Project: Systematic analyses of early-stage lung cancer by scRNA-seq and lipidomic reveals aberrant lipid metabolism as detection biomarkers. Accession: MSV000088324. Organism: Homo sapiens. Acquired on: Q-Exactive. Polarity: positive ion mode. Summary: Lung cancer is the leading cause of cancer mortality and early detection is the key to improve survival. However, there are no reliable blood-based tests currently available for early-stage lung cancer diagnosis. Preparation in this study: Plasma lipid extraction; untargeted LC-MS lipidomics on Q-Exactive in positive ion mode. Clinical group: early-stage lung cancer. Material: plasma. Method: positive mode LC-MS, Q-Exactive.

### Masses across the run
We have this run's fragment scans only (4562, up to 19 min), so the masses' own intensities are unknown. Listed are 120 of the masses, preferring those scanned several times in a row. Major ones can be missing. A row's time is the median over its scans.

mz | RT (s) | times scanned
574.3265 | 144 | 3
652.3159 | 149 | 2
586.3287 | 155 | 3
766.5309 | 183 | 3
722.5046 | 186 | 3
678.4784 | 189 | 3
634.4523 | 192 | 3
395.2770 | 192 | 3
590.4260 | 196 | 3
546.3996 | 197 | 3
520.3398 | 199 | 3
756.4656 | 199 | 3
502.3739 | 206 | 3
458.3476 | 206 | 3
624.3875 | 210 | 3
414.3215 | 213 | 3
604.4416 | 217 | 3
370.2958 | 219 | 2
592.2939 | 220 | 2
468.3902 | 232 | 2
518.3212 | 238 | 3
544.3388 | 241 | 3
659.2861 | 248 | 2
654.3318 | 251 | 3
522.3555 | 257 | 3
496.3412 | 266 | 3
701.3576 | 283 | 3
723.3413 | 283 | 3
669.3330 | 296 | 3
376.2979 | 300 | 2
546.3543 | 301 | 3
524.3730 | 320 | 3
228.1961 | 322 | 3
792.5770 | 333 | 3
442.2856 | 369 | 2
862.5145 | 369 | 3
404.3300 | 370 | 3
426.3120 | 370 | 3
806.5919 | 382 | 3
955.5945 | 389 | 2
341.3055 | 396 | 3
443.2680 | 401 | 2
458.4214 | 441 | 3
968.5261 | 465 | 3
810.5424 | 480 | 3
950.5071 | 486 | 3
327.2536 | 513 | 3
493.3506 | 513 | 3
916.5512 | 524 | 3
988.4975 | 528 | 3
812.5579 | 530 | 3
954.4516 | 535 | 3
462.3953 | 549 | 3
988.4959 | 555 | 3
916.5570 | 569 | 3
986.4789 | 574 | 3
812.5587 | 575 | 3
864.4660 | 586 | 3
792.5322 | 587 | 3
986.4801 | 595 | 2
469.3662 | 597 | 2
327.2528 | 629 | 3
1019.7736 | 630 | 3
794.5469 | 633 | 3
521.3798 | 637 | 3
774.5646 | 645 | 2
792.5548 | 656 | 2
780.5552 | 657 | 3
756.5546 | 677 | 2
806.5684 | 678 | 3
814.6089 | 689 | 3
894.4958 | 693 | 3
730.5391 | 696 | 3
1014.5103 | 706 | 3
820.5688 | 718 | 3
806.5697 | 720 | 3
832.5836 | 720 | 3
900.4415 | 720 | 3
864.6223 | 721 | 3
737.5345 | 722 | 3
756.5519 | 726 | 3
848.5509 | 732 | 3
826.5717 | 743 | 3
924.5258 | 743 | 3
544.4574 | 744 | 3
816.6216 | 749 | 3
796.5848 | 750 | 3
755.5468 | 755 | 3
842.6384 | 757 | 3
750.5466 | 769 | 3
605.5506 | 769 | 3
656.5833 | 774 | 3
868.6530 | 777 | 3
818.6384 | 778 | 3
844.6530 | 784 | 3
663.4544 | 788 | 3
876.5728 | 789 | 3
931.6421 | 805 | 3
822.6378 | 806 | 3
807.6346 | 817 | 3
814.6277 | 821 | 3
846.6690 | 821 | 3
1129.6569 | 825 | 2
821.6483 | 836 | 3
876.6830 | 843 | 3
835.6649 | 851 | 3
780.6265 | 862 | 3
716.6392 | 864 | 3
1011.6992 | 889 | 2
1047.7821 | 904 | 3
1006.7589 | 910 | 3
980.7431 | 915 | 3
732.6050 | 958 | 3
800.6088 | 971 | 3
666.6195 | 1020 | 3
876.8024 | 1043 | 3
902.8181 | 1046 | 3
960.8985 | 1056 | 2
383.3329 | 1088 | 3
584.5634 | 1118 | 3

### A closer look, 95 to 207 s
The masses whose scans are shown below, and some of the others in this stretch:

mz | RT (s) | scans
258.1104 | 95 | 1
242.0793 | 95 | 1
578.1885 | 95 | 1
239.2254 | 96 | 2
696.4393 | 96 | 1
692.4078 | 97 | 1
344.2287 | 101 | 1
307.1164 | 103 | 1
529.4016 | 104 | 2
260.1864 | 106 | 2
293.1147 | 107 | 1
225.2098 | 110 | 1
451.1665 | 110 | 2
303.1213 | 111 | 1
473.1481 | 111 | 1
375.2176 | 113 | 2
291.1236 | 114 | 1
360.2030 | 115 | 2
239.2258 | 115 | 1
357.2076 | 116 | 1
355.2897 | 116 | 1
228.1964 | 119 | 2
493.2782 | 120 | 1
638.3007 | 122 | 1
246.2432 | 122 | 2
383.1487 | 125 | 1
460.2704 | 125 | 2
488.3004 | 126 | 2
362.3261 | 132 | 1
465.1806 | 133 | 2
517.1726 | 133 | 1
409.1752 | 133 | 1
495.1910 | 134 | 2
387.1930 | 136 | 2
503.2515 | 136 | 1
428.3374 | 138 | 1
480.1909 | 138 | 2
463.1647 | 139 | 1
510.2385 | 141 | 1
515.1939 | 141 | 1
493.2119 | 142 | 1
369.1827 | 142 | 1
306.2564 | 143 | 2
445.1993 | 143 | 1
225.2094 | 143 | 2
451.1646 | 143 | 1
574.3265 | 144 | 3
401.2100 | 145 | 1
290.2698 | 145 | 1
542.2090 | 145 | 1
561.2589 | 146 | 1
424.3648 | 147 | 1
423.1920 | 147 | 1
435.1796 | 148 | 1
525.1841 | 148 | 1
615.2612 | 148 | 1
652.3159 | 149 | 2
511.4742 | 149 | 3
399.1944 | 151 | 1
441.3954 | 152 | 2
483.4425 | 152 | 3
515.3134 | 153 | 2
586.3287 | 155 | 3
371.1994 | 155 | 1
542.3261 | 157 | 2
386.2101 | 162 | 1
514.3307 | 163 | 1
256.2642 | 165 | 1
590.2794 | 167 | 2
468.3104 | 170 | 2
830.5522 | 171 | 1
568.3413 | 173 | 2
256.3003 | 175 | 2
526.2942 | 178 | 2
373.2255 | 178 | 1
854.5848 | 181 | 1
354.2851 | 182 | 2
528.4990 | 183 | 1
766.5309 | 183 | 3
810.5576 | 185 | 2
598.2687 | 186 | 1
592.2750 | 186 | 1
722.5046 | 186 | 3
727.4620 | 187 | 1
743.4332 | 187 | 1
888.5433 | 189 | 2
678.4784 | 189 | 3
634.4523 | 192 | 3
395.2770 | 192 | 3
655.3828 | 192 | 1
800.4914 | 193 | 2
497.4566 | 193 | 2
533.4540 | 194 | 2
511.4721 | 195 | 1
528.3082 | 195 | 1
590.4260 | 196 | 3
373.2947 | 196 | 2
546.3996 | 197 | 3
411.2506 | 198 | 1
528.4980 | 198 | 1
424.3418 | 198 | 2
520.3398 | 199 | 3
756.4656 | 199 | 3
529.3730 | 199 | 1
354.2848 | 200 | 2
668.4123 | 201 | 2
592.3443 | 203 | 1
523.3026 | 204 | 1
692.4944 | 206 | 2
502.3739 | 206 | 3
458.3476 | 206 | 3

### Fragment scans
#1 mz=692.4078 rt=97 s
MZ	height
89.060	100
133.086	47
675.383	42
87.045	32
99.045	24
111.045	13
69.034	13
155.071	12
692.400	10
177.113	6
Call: Ion C30H62NO16+, likely [M+NH4]+ of C30H58O16; structure open.
Peak assignments:
- 69.034 C4H5O+
- 87.045 C4H7O2+
- 89.060 C4H9O2+
- 99.045 C5H7O2+
- 111.045 C6H7O2+
- 133.086 C6H13O3+
- 155.071 C8H11O3+
- 177.113 C8H17O4+
- 675.383 C30H59O16+ loss of NH3

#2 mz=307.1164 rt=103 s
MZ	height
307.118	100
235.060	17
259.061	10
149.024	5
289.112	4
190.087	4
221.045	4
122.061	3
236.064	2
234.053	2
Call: Ion C16H19O6+, likely [M+H]+ of C16H18O6; structure open. Class: Benzopyrans.
Peak assignments:
- 149.024 C8H5O3+
- 221.045 C11H9O5+ loss of C5H10O
- 235.060 C12H11O5+ loss of C4H8O
- 259.061 C14H11O5+
- 307.118 C16H19O6+ precursor
Possible structures for C16H18O6 [M+H]+ (probability):
- Cimifugin, COc1c2c(cc3oc(CO)cc(=O)c13)OC(C(C)(C)O)C2 44%
- COCc1cc(=O)c2c(O)c3c(cc2o1)OC(C(C)(C)O)C3 27%
- none of these 29%

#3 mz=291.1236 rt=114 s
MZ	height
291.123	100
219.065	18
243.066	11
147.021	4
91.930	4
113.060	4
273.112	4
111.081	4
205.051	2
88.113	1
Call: Ion C16H19O5+, likely [M+H]+ of C16H18O5; structure open.
Peak assignments:
- 111.081 C7H11O+
- 113.060 C6H9O2+
- 205.051 C11H9O4+ loss of C5H10O
- 219.065 C12H11O4+ loss of C4H8O
- 243.066 C14H11O4+
- 273.112 C16H17O4+ loss of H2O
- 291.123 C16H19O5+ precursor

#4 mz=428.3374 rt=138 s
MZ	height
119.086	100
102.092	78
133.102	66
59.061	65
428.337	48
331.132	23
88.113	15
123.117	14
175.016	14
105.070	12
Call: Tentatively CCCCCCCCCCCCN(CCOCCO)CCOCCOCCO or a related isomer (C22H47NO5, [M+Na]+). Another ion of the same compound would help confirm this.
Peak assignments:
- 88.113 C5H14N+
- 102.092 C5H12NO+
- 105.070 C8H9+
- 119.086 C9H11+
- 123.117 C9H15+
- 133.102 C10H13+
- 428.337 C22H47NNaO5+ precursor

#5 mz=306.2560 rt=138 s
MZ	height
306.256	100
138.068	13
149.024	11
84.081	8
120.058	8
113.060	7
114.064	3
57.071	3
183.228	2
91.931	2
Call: [M]+ of C17H37ClNO; probably (3-chloro-2-hydroxypropyl)-dodecyl-dimethylazanium, CCCCCCCCCCCC[N+](C)(C)CC(O)CCl or a near isomer.

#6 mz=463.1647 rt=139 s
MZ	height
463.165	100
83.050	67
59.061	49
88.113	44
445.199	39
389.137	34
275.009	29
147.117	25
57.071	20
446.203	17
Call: Tentative composition C20H33O8P2+. This scan alone may not settle the call.

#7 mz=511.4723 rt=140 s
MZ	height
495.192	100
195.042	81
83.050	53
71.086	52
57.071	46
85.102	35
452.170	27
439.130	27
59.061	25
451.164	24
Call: Ion formula C32H63O4+; adduct and structure open. Much of the strong signal is not assigned to this ion.

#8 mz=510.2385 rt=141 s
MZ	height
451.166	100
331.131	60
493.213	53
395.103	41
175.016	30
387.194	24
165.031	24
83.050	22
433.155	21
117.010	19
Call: Ion C22H42NO8P2+, likely [M+NH4]+ of C22H38O8P2; structure open.
Peak assignments:
- 83.050 C5H7O+
- 165.031 C5H10O4P+
- 175.016 C6H8O4P+
- 395.103 C15H25O8P2+
- 433.155 C19H31O7P2+
- 451.166 C19H33O8P2+ loss of C3H9N
- 493.213 C22H39O8P2+ loss of NH3

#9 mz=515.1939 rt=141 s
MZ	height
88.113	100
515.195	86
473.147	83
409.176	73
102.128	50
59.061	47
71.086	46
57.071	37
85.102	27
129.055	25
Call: Elutes with scan 8, and the two masses fit one molecule, C22H38O8P2, as [M+NH4]+ there and [M+Na]+ here. So this ion is probably C22H38NaO8P2+.
Peak assignments:
- 57.071 C4H9+
- 71.086 C5H11+
- 85.102 C6H13+
- 129.055 C6H9O3+
- 473.147 C19H32NaO8P2+ loss of C3H6
- 515.195 C22H38NaO8P2+ precursor

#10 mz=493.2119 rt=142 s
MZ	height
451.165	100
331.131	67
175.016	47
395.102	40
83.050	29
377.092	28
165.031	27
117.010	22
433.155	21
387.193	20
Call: Elutes with scan 8, and together they fit one molecule, C22H38O8P2, as [M+NH4]+ there and [M+H]+ here. So this ion is probably C22H39O8P2+.
Peak assignments:
- 83.050 C5H7O+
- 165.031 C5H10O4P+
- 175.016 C6H8O4P+
- 377.092 C15H23O7P2+
- 395.102 C15H25O8P2+ loss of C7H14
- 433.155 C19H31O7P2+ loss of C3H8O
- 451.165 C19H33O8P2+ loss of C3H6

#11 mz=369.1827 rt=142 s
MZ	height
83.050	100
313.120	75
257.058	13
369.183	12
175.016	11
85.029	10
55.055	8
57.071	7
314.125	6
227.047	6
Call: Tentative composition C21H25N2O4+. This scan alone may not settle the call.
Peak assignments:
- 55.055 C4H7+
- 57.071 C4H9+
- 83.050 C5H7O+
- 85.029 C4H5O2+
- 227.047 C12H7N2O3+
- 257.058 C13H9N2O4+
- 313.120 C17H17N2O4+ loss of C4H8
- 369.183 C21H25N2O4+ precursor

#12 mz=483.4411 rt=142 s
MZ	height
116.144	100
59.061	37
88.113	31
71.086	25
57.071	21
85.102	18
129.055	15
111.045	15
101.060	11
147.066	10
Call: Tentative composition C30H59O4+. This scan alone may not settle the call. Much of the strong signal is not assigned to this ion.

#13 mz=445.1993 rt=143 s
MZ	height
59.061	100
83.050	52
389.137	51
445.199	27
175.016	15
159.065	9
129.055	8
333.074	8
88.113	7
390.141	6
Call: Neutral losses: C4H8 to 389.137. Fragments with one fitting formula: 88.113 C5H14N+, 59.061 C2H7N2+. No formula scored well. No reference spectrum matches.

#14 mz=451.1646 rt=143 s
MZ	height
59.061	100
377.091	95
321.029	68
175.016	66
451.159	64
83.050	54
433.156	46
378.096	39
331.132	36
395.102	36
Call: Neutral losses: H2O to 433.156, C4H8 to 395.102. Fragments with one fitting formula: 59.061 C2H7N2+. Candidate ion formulas, none certain: C23H23N4O6+ 0.10. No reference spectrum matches.

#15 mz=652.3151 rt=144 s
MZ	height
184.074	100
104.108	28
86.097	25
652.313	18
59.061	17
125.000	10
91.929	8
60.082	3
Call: Fragments with one fitting formula: 104.108 C5H14NO+, 86.097 C5H12N+, 59.061 C2H7N2+. No formula scored well. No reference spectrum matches.

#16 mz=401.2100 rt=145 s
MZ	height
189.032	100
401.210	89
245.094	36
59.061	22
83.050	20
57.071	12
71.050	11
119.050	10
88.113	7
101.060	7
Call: Tentative composition C20H34O6P+.
Peak assignments:
- 57.071 C4H9+
- 71.050 C4H7O+
- 83.050 C5H7O+
- 101.060 C5H9O2+
- 119.050 C8H7O+
- 189.032 C7H10O4P+
- 245.094 C11H18O4P+
- 401.210 C20H34O6P+ precursor

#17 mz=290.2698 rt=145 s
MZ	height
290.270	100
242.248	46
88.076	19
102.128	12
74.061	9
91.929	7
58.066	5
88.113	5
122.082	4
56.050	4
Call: Tentatively N,N-bis(2-hydroxyethyl)dodecan-1-amine oxide, CCCCCCCCCCCC[N+]([O-])(CCO)CCO or a related isomer (C16H35NO3, [M+H]+). Class: Organonitrogen compounds.
Peak assignments:
- 56.050 C3H6N+
- 58.066 C3H8N+
- 74.061 C3H8NO+
- 88.076 C4H10NO+
- 88.113 C5H14N+
- 102.128 C6H16N+
- 122.082 C4H12NO3+
- 242.248 C15H32NO+ loss of CH4O2
- 290.270 C16H36NO3+ precursor

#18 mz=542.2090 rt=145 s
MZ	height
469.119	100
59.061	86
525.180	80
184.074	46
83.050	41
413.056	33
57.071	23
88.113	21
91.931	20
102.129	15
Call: Tentative composition C25H38NO8P2+.
Peak assignments:
- 57.071 C4H9+
- 83.050 C5H7O+
- 184.074 C5H15NO4P+
- 413.056 C17H19O8P2+
- 469.119 C21H27O8P2+ loss of C4H11N
- 525.180 C25H35O8P2+ loss of NH3

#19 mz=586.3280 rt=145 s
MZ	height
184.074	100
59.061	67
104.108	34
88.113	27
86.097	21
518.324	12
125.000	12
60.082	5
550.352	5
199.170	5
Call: Fragments with one fitting formula: 104.108 C5H14NO+, 88.113 C5H14N+, 86.097 C5H12N+, 60.082 C3H10N+, 59.061 C2H7N2+. No formula scored well. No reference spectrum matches.

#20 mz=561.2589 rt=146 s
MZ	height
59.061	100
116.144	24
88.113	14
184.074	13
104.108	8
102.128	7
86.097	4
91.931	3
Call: Fragments with one fitting formula: 116.144 C7H18N+, 104.108 C5H14NO+, 102.128 C6H16N+, 88.113 C5H14N+, 59.061 C2H7N2+. No formula scored well. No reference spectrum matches.

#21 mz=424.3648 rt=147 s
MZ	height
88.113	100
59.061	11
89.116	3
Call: Tentative composition C22H50NO6+. This scan alone may not settle the call.

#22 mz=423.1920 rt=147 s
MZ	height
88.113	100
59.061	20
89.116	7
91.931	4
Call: Fragments with one fitting formula: 88.113 C5H14N+, 59.061 C2H7N2+. Candidate ion formulas, none certain: C24H27N2O5+ 0.12. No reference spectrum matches.

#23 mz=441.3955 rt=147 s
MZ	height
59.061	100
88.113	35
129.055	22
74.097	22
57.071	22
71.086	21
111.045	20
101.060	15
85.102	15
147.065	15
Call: Ion C27H53O4+, likely [M+H]+ of C27H52O4; structure open. Much of the strong signal is not assigned to this ion.

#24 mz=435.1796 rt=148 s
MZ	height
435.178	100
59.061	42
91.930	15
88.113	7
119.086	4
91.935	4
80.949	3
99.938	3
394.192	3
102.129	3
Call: Tentative composition C24H28NaO6+. Another ion of the same compound would help confirm this.

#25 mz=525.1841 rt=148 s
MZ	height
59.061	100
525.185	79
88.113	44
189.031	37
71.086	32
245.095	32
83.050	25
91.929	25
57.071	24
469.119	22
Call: Fragments with one fitting formula: 88.113 C5H14N+, 71.086 C5H11+, 59.061 C2H7N2+, 57.071 C4H9+. No formula scored well. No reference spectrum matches.

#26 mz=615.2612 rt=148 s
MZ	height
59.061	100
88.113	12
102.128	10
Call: Fragments with one fitting formula: 102.128 C6H16N+, 88.113 C5H14N+, 59.061 C2H7N2+. Candidate ion formulas, none certain: C24H43N2O16+ 0.17. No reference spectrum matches.

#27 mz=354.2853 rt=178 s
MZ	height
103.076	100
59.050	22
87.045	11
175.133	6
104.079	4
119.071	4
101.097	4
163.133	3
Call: Ion C17H40NO6+, likely [M+NH4]+ of C17H36O6; structure open. Class: Organooxygen compounds.
Peak assignments:
- 59.050 C3H7O+
- 87.045 C4H7O2+
- 103.076 C5H11O2+
- 175.133 C9H19O3+
Possible structures for C17H36O6 [M+NH4]+ (probability):
- CCCCOCCOCCOCOCCOCCOCCCC 42%
- none of these 58%

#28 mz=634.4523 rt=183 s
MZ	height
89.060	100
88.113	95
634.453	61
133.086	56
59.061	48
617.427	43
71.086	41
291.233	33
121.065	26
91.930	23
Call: Ion formula C33H64NO10+; adduct and structure open. Class: Phenol ethers.
Peak assignments:
- 71.086 C5H11+
- 89.060 C4H9O2+
- 121.065 C8H9O+
- 133.086 C6H13O3+
- 291.233 C19H31O2+
- 617.427 C33H61O10+ loss of NH3
- 634.453 C33H64NO10+ precursor

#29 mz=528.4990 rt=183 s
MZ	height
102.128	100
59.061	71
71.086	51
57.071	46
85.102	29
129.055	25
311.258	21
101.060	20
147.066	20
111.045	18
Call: Ion formula C32H66NO4+; adduct and structure open.
Peak assignments:
- 57.071 C4H9+
- 71.086 C5H11+
- 85.102 C6H13+
- 101.060 C5H9O2+
- 111.045 C6H7O2+
- 129.055 C6H9O3+
- 147.066 C6H11O4+

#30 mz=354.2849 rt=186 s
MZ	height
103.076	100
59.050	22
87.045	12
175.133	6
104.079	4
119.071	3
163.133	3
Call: Ion C17H40NO6+, likely [M+NH4]+ of C17H36O6; structure open. Class: Organooxygen compounds.
Peak assignments:
- 59.050 C3H7O+
- 87.045 C4H7O2+
- 103.076 C5H11O2+
- 175.133 C9H19O3+
Possible structures for C17H36O6 [M+NH4]+ (probability):
- CCCCOCCOCCOCOCCOCCOCCCC 42%
- none of these 58%

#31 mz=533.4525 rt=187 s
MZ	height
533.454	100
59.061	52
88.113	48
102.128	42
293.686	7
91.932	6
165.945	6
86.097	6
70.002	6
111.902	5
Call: Fragments with one fitting formula: 102.128 C6H16N+, 88.113 C5H14N+, 86.097 C5H12N+, 59.061 C2H7N2+. No formula scored well. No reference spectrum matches.

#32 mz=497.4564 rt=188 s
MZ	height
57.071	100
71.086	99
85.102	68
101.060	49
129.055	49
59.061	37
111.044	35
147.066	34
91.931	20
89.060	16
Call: Ion formula C31H61O4+; adduct and structure open. Class: Fatty Acyls.
Peak assignments:
- 57.071 C4H9+
- 71.086 C5H11+
- 85.102 C6H13+
- 101.060 C5H9O2+
- 111.044 C6H7O2+
- 129.055 C6H9O3+
- 147.066 C6H11O4+

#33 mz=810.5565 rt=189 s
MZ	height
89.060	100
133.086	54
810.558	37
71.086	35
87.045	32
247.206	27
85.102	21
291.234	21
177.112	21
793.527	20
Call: Ion C41H80NO14+, likely [M+NH4]+ of C41H76O14; structure open. Class: Phenol ethers.
Peak assignments:
- 71.086 C5H11+
- 85.102 C6H13+
- 87.045 C4H7O2+
- 89.060 C4H9O2+
- 133.086 C6H13O3+
- 177.112 C8H17O4+
- 247.206 C17H27O+
- 291.234 C19H31O2+
- 810.558 C41H80NO14+ precursor
Possible structures for C41H76O14 [M+NH4]+ (probability):
- CCCCCCCCCc1ccc(OCCOCCOCCOCCOCCOCCOCCOCCOCCOCCOCCOCCOCCO)cc1 46%
- CCCCCCC(C)(C)c1ccc(OCCOCCOCCOCCOCCOCCOCCOCCOCCOCCOCCOCCOCCO)cc1 7%
- CCC(C)CCC(CC)c1ccc(OCCOCCOCCOCCOCCOCCOCCOCCOCCOCCOCCOCCOCCO)cc1 5%
- CCCCCC(C)(CC)c1ccc(OCCOCCOCCOCCOCCOCCOCCOCCOCCOCCOCCOCCOCCO)cc1 4%
- none of these 38%

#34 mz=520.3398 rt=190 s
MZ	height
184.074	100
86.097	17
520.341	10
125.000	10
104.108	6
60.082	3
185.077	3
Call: Level 3: LPC 18:2 | C26H50NO7P | [M+H]+.
Peak assignments:
- 86.097 C5H12N+
- 104.108 C5H14NO+
- 125.000 C2H6O4P+
- 184.074 C5H15NO4P+
- 520.341 C26H51NO7P+ precursor

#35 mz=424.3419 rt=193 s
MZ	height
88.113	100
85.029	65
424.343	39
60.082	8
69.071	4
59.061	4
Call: Ion formula C25H46NO4+; adduct and structure open. Class: Fatty Acyls.
Peak assignments:
- 60.082 C3H10N+
- 69.071 C5H9+
- 85.029 C4H5O2+
- 88.113 C5H14N+
- 424.343 C25H46NO4+ precursor

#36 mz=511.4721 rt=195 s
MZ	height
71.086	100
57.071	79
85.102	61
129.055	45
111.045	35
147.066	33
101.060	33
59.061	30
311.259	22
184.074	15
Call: Ion formula C32H63O4+; adduct and structure open. Class: Fatty Acyls.
Peak assignments:
- 57.071 C4H9+
- 71.086 C5H11+
- 85.102 C6H13+
- 101.060 C5H9O2+
- 111.045 C6H7O2+
- 129.055 C6H9O3+
- 147.066 C6H11O4+
- 311.259 C19H35O3+

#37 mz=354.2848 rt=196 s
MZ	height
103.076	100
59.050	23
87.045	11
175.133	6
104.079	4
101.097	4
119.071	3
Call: Ion C17H40NO6+, likely [M+NH4]+ of C17H36O6; structure open.
Peak assignments:
- 59.050 C3H7O+
- 87.045 C4H7O2+
- 103.076 C5H11O2+
- 175.133 C9H19O3+
Possible structures for C17H36O6 [M+NH4]+ (probability):
- CCCCOCCOCCOCOCCOCCOCCCC 42%
- none of these 58%

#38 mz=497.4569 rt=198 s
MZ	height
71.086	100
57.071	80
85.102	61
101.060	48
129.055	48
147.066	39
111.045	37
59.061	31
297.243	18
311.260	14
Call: Ion formula C31H61O4+; adduct and structure open. Class: Fatty Acyls.
Peak assignments:
- 57.071 C4H9+
- 71.086 C5H11+
- 85.102 C6H13+
- 101.060 C5H9O2+
- 111.045 C6H7O2+
- 129.055 C6H9O3+
- 147.066 C6H11O4+
- 297.243 C18H33O3+
- 311.260 C19H35O3+

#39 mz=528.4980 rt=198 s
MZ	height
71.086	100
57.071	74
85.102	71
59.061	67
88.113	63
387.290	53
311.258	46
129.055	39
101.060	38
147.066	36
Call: Ion formula C32H66NO4+; adduct and structure open. Class: Fatty Acyls.
Peak assignments:
- 57.071 C4H9+
- 71.086 C5H11+
- 85.102 C6H13+
- 101.060 C5H9O2+
- 129.055 C6H9O3+
- 147.066 C6H11O4+

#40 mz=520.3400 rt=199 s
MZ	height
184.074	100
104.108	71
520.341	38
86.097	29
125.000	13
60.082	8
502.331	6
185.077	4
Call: LPC 18:2, C26H50NO7P, [M+H]+; lysophosphatidylcholine by its class-specific fragments.
Peak assignments:
- 60.082 C3H10N+
- 86.097 C5H12N+
- 104.108 C5H14NO+
- 125.000 C2H6O4P+
- 184.074 C5H15NO4P+
- 502.331 C26H49NO6P+ loss of H2O
- 520.341 C26H51NO7P+ precursor

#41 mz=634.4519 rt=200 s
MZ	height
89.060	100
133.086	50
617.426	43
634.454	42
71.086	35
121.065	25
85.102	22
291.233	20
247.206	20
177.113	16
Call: Ion formula C33H64NO10+; adduct and structure open.
Peak assignments:
- 71.086 C5H11+
- 85.102 C6H13+
- 89.060 C4H9O2+
- 121.065 C8H9O+
- 133.086 C6H13O3+
- 177.113 C8H17O4+
- 247.206 C17H27O+
- 291.233 C19H31O2+
- 617.426 C33H61O10+ loss of NH3
- 634.454 C33H64NO10+ precursor

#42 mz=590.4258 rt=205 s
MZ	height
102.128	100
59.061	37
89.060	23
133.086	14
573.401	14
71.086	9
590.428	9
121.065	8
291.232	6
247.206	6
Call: Ion formula C31H60NO9+; adduct and structure open.
Peak assignments:
- 71.086 C5H11+
- 121.065 C8H9O+
- 247.206 C17H27O+
- 291.232 C19H31O2+
- 573.401 C31H57O9+ loss of NH3
- 590.428 C31H60NO9+ precursor

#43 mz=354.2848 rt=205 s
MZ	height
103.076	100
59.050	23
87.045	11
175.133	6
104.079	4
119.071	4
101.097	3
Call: Ion C17H40NO6+, likely [M+NH4]+ of C17H36O6; structure open. Class: Organooxygen compounds.
Peak assignments:
- 59.050 C3H7O+
- 87.045 C4H7O2+
- 103.076 C5H11O2+
- 175.133 C9H19O3+
Possible structures for C17H36O6 [M+NH4]+ (probability):
- CCCCOCCOCCOCOCCOCCOCCCC 42%
- none of these 58%

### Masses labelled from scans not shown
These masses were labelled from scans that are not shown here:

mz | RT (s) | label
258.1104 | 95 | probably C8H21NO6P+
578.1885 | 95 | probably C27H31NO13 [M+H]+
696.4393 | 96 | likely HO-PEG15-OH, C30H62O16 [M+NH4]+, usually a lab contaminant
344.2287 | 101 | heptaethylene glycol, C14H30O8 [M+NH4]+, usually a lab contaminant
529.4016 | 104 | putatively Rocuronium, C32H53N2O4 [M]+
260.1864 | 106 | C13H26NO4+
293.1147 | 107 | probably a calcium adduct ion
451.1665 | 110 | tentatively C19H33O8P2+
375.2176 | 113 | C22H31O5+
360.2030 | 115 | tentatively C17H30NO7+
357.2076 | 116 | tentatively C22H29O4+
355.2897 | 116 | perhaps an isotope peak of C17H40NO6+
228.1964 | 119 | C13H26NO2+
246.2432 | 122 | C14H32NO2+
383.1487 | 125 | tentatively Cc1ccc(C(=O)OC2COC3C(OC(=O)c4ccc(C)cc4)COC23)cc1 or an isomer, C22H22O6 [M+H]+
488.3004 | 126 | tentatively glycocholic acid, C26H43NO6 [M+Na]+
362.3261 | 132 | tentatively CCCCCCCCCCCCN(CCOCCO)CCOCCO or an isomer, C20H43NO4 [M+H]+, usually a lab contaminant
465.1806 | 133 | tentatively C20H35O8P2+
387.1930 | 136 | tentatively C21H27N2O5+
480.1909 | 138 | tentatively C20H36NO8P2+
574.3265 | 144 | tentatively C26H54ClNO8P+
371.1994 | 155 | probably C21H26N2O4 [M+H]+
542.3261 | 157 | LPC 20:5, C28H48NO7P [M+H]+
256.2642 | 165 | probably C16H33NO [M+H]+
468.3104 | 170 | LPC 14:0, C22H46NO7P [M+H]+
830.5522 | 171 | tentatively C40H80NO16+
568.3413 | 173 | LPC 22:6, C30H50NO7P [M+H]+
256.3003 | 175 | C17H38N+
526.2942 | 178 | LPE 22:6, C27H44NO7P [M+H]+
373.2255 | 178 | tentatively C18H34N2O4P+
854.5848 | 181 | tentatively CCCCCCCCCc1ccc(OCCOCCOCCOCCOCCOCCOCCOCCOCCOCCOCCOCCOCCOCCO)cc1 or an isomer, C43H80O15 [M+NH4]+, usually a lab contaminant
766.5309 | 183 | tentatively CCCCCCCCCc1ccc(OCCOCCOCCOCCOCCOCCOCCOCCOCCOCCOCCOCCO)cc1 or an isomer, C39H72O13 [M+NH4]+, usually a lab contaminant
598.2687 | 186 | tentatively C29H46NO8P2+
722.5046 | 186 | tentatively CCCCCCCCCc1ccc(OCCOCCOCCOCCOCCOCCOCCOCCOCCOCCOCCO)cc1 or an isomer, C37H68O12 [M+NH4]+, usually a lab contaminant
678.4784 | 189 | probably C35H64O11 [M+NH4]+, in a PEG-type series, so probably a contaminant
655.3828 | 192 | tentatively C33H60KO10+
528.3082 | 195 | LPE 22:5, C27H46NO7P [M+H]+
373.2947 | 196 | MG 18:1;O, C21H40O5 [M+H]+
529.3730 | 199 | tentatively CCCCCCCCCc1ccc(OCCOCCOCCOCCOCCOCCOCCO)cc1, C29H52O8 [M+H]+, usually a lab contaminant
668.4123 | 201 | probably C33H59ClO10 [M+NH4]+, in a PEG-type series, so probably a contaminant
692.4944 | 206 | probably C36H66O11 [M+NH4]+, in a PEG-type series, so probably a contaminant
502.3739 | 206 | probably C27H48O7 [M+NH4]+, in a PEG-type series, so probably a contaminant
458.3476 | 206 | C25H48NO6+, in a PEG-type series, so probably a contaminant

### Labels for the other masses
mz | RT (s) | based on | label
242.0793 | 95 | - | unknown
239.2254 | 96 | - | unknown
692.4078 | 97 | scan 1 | probably C30H58O16 [M+NH4]+
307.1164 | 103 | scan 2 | probably C16H18O6 [M+H]+
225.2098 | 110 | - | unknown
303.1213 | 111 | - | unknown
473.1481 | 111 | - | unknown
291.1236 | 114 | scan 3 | probably C16H18O5 [M+H]+
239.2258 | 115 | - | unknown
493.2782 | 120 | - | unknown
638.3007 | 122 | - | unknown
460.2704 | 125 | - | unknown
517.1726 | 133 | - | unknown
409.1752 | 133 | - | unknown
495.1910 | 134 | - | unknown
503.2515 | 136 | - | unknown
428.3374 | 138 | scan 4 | tentatively CCCCCCCCCCCCN(CCOCCO)CCOCCOCCO or an isomer, C22H47NO5 [M+Na]+, usually a lab contaminant
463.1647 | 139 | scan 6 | tentatively C20H33O8P2+
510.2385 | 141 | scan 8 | probably C22H38O8P2 [M+NH4]+
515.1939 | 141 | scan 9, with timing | probably [M+Na]+ of the molecule that gives 510.2385 (C22H38O8P2)
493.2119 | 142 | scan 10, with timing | probably [M+H]+ of the molecule that gives 510.2385 (C22H38O8P2)
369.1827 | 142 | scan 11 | tentatively C21H25N2O4+
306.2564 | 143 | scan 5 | likely (3-chloro-2-hydroxypropyl)-dodecyl-dimethylazanium or an isomer, C17H37ClNO [M]+, usually a lab contaminant
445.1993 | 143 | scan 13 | unknown
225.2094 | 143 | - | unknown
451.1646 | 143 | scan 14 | unknown
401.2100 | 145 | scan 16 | tentatively C20H34O6P+
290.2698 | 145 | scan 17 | tentatively N,N-bis(2-hydroxyethyl)dodecan-1-amine oxide or an isomer, C16H35NO3 [M+H]+, usually a lab contaminant
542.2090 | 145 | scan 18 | tentatively C25H38NO8P2+
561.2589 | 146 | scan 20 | unknown
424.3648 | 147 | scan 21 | tentatively C22H50NO6+
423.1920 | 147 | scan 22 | unknown
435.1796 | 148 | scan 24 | tentatively C24H28NaO6+
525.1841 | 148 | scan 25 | unknown
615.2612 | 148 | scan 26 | unknown
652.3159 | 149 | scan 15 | unknown
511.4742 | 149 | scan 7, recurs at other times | probably C32H63O4+ (the spectrum may be mixed) (perhaps background, or a peak's tail)
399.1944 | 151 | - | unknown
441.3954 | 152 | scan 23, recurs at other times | probably C27H52O4 [M+H]+ (the spectrum may be mixed) (perhaps background, or a peak's tail)
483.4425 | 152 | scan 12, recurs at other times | tentatively C30H59O4+ (the spectrum may be mixed) (perhaps background, or a peak's tail)
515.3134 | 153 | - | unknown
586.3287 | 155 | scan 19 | unknown
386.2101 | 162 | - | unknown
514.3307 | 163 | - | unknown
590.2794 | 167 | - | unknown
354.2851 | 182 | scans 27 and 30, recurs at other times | probably C17H36O6 [M+NH4]+ (perhaps background, or a peak's tail)
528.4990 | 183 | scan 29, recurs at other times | C32H66NO4+ (perhaps background, or a peak's tail)
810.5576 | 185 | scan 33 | probably C41H76O14 [M+NH4]+, in a PEG-type series, so probably a contaminant
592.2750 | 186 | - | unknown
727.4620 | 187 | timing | probably [M+Na]+ of the molecule that gives 722.5046 (C37H68O12), usually a lab contaminant
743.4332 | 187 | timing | probably [M+K]+ of the molecule that gives 722.5046 (C37H68O12), usually a lab contaminant
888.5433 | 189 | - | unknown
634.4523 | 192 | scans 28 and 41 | C33H64NO10+, in a PEG-type series, so probably a contaminant
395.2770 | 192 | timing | probably [M+Na]+ of the molecule that gives 373.2947 (MG 18:1;O)
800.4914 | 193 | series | probably an ethoxylated polymer, in a series 44.026 Da apart in neutral mass
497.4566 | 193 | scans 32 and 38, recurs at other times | C31H61O4+ (perhaps background, or a peak's tail)
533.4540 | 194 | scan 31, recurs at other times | unknown (perhaps background, or a peak's tail)
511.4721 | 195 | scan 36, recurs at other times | C32H63O4+ (perhaps background, or a peak's tail)
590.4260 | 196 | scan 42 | C31H60NO9+, in a PEG-type series, so probably a contaminant
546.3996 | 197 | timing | probably [M+NH4]+ of the molecule that gives 529.3730 (tentatively CCCCCCCCCc1ccc(OCCOCCOCCOCCOCCOCCOCCO)cc1), usually a lab contaminant
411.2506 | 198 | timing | probably [M+K]+ of the molecule that gives 373.2947 (MG 18:1;O)
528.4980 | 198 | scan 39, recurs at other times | C32H66NO4+ (perhaps background, or a peak's tail)
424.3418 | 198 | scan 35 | C25H46NO4+
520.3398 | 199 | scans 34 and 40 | LPC 18:2, C26H50NO7P [M+H]+
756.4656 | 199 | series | probably an ethoxylated polymer, in a series 44.026 Da apart in neutral mass
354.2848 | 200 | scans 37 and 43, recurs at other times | probably C17H36O6 [M+NH4]+ (perhaps background, or a peak's tail)
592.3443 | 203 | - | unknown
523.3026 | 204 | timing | probably [M+K]+ of the molecule that gives 502.3739 (C27H48O7), in a PEG-type series, so probably a contaminant

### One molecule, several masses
- At 141 s, 3 masses probably come from one molecule, C22H38O8P2: 510.2385 [M+NH4]+, 493.2119 [M+H]+ and 515.1939 [M+Na]+.
- At 186 s, 3 masses probably come from one molecule, tentatively CCCCCCCCCc1ccc(OCCOCCOCCOCCOCCOCCOCCOCCOCCOCCOCCO)cc1 or an isomer (C37H68O12), usually a lab contaminant: 722.5046 [M+NH4]+, 727.4620 [M+Na]+ and 743.4332 [M+K]+.
- At 196 s, 3 masses probably come from one molecule, MG 18:1;O (C21H40O5): 373.2947 [M+H]+, 395.2770 [M+Na]+ and 411.2506 [M+K]+.
- At 199 s, 2 masses probably come from one molecule, tentatively CCCCCCCCCc1ccc(OCCOCCOCCOCCOCCOCCOCCO)cc1 (C29H52O8), usually a lab contaminant: 529.3730 [M+H]+ and 546.3996 [M+NH4]+.
- At 206 s, 2 masses probably come from one molecule, C27H48O7, in a PEG-type series, so probably a contaminant: 502.3739 [M+NH4]+ and 523.3026 [M+K]+.